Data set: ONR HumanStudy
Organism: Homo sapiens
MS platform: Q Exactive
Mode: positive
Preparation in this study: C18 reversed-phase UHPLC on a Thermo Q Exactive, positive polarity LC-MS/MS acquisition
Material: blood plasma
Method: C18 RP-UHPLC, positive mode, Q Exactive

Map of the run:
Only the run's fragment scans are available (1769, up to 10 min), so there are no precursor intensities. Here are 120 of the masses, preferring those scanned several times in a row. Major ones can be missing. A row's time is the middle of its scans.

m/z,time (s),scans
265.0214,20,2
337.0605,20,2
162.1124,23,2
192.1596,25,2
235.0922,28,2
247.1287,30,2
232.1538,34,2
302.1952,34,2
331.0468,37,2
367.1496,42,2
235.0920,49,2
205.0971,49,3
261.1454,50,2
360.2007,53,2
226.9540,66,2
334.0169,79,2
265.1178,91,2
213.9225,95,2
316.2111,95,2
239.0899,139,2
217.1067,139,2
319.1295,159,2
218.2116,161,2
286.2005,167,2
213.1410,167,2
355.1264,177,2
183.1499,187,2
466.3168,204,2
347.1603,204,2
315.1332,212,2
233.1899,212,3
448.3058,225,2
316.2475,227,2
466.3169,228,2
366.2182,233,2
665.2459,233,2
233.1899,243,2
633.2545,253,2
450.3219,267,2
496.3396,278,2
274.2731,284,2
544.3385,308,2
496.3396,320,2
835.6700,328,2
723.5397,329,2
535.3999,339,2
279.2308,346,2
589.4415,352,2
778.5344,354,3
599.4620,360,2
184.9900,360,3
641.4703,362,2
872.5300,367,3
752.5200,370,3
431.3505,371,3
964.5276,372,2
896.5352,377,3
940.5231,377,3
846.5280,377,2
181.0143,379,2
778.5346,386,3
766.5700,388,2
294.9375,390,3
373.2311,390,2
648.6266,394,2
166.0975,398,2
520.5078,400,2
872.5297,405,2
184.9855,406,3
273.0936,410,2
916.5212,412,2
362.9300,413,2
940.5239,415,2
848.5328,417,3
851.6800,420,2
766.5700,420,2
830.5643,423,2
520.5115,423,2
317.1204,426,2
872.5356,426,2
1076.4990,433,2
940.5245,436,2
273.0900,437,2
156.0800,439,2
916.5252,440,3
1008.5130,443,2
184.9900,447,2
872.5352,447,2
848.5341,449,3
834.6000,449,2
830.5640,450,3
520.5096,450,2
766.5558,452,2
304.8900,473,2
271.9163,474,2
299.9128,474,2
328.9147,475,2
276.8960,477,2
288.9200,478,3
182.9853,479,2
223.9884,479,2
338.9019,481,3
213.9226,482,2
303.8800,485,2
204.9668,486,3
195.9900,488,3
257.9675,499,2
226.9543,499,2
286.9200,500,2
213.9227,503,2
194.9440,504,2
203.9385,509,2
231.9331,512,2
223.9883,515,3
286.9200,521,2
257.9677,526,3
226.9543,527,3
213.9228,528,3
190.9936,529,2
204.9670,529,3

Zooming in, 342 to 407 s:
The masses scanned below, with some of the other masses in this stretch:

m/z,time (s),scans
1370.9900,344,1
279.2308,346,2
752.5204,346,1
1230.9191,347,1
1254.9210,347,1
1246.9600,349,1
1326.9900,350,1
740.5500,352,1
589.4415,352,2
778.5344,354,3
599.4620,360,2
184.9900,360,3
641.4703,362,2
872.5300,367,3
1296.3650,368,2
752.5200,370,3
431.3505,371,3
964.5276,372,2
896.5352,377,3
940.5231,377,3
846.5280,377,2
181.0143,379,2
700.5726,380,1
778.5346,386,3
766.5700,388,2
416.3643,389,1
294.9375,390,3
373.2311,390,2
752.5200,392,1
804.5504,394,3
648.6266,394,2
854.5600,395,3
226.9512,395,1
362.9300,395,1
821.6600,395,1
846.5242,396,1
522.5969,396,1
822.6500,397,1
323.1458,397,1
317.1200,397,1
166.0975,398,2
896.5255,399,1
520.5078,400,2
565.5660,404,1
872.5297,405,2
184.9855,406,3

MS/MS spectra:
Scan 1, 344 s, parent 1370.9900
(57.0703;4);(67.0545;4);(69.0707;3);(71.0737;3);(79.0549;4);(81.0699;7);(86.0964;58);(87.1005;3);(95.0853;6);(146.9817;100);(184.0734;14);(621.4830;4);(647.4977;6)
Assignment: By mass alone: 95.0853 C7H11+, 86.0964 C5H12N+, 81.0699 C6H9+.

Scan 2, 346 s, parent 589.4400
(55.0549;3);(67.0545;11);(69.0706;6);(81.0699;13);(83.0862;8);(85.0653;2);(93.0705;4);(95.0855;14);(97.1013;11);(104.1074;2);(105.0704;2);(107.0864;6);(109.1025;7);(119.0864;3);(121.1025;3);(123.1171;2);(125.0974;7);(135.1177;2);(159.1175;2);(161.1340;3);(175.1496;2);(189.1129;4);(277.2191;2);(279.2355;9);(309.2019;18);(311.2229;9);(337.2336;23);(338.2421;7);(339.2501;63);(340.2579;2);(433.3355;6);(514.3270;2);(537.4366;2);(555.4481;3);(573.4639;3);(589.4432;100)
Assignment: By mass alone: 107.0864 C8H11+, 97.1013 C7H13+, 95.0855 C7H11+, 93.0705 C7H9+, 83.0862 C6H11+, 81.0699 C6H9+, 69.0706 C5H9+, 67.0545 C5H7+, 55.0549 C4H7+. Tentative formulas, best first: C31H61N2O8+ 0.10.

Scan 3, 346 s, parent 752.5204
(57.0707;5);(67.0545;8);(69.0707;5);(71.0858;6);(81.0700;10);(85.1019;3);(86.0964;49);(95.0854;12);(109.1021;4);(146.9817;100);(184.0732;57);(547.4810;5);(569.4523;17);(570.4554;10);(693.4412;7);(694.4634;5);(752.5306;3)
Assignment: Ion C40H76NNaO8P+, likely [M+Na]+ of C40H76NO8P; structure open. Confidence 0.89. Likely class: Glycerophospholipids.
Peak formulas, by exact mass: 146.9817 C2H5NaO4P+; 109.1021 C8H13+; 95.0854 C7H11+; 86.0964 C5H12N+; 81.0700 C6H9+; 71.0858 C5H11+; 69.0707 C5H9+; 67.0545 C5H7+; 57.0707 C4H9+

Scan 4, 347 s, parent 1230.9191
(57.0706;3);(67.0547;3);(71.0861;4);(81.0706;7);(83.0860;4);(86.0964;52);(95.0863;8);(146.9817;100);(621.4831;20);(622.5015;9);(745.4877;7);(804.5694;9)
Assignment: By mass alone: 95.0863 C7H11+, 86.0964 C5H12N+, 81.0706 C6H9+. Commonly read as 86.0964 (leucine or isoleucine immonium), though other structures fit.

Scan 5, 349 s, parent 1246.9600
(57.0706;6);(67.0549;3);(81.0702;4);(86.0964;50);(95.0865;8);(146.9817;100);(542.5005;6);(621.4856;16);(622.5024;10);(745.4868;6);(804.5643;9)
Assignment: By mass alone: 95.0865 C7H11+, 86.0964 C5H12N+, 57.0706 C4H9+.

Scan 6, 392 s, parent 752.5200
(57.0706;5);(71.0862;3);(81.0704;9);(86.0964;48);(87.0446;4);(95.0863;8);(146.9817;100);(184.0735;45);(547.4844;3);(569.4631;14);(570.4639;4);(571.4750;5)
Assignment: Ion C40H76NNaO8P+, likely [M+Na]+ of C40H76NO8P; structure open. Confidence 0.87. Likely class: Glycerophospholipids.
Peak formulas, by exact mass: 571.4750 C37H63O4+; 146.9817 C2H5NaO4P+; 95.0863 C7H11+; 87.0446 C4H7O2+; 86.0964 C5H12N+; 81.0704 C6H9+; 57.0706 C4H9+

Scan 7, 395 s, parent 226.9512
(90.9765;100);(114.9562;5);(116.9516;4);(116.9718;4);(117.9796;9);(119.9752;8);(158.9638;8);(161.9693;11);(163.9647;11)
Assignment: Likely salt cluster ion. Confidence 0.80.

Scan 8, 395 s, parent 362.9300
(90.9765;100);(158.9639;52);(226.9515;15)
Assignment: Likely salt cluster ion. Confidence 0.97.

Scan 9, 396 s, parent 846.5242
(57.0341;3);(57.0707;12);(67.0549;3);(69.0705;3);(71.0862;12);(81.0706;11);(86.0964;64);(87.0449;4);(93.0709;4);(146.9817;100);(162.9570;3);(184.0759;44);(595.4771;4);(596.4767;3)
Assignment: By mass alone: 86.0964 C5H12N+, 81.0706 C6H9+, 71.0862 C5H11+, 57.0707 C4H9+.

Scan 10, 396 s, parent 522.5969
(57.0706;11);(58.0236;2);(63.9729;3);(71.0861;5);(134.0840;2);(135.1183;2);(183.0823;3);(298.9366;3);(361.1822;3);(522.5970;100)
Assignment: Composition C36H76N+; not identified further.

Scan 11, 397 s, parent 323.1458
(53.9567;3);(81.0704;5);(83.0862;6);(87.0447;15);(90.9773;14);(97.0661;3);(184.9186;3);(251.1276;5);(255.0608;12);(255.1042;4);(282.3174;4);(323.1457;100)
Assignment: By mass alone: 87.0447 C4H7O2+, 83.0862 C6H11+, 81.0704 C6H9+.

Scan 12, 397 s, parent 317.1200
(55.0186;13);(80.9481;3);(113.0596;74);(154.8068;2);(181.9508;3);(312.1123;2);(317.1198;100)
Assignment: Ion C12H22NaO8+, likely [M+Na]+ of C12H22O8; structure open. This ion alone may not settle the call. Confidence 0.74.
Peak formulas, by exact mass: 317.1198 C12H22NaO8+ precursor; 113.0596 C6H9O2+; 55.0186 C3H3O+

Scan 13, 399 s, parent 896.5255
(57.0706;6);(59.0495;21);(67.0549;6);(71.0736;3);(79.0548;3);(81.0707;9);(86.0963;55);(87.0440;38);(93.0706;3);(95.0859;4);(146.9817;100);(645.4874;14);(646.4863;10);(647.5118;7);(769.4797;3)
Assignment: By mass alone: 87.0440 C4H7O2+, 86.0963 C5H12N+, 81.0707 C6H9+, 67.0549 C5H7+, 59.0495 C3H7O+, 57.0706 C4H9+.

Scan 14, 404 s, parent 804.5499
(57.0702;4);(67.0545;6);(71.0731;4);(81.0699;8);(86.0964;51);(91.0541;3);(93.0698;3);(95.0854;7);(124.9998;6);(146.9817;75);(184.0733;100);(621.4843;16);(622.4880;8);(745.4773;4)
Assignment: Tentative composition C44H80NNaO8P+. Confidence 0.88. Likely class: Glycerophospholipids.
Peak formulas, by exact mass: 745.4773 C41H71NaO8P+; 146.9817 C2H5NaO4P+; 95.0854 C7H11+; 86.0964 C5H12N+; 81.0699 C6H9+; 67.0545 C5H7+

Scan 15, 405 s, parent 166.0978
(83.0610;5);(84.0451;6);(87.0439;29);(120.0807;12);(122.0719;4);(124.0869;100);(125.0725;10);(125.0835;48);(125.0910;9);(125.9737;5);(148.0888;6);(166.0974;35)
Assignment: Ion C8H12N3O+, likely [M+H]+ of C8H11N3O; structure open. Confidence 0.87.
Peak formulas, by exact mass: 166.0974 C8H12N3O+ precursor; 124.0869 C6H10N3+; 84.0451 C4H6NO+; 83.0610 C4H7N2+
Ranked candidates for C8H11N3O [M+H]+: 9% N-(2,5-dimethylpyrimidin-4-yl)acetamide, CC(=O)Nc1nc(C)ncc1C (in silico); 4% CC(=O)Nc1cnc(C)nc1C (in silico); 4% CC(=O)Nc1nc(C)cnc1C (in silico); 83% not listed

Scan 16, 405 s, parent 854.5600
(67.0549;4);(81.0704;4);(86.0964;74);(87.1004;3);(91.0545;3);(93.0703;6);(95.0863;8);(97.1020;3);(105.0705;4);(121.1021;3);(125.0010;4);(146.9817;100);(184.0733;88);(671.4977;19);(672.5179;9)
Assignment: By mass alone: 95.0863 C7H11+, 93.0703 C7H9+, 86.0964 C5H12N+.

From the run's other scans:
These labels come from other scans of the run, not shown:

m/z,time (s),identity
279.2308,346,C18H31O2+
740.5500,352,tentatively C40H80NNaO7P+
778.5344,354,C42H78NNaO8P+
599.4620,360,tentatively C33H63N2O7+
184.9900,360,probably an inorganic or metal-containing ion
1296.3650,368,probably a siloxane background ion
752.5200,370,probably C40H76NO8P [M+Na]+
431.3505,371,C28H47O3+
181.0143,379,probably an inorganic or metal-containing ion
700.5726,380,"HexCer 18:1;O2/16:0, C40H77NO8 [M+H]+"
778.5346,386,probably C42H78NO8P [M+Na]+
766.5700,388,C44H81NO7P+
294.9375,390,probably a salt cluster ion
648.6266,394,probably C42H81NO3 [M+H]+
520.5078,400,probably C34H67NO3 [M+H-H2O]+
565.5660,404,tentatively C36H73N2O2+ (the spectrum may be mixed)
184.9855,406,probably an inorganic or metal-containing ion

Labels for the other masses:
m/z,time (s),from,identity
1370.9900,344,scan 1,no label
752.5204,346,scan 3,probably C40H76NO8P [M+Na]+
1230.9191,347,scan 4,no label
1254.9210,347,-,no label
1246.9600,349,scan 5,no label
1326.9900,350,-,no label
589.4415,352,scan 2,no label
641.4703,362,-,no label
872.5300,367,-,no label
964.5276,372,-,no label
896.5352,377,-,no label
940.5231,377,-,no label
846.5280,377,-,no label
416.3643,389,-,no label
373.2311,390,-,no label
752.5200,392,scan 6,probably C40H76NO8P [M+Na]+
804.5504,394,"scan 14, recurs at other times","tentatively C44H80NNaO8P+ (perhaps background, or a peak's tail)"
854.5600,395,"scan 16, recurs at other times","no label (perhaps background, or a peak's tail)"
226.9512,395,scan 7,probably a salt cluster ion
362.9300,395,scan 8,probably a salt cluster ion
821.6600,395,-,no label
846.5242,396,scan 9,no label
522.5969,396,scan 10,probably C36H76N+
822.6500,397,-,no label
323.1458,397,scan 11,no label
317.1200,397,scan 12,probably C12H22O8 [M+Na]+
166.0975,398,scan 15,probably C8H11N3O [M+H]+
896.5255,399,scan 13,no label
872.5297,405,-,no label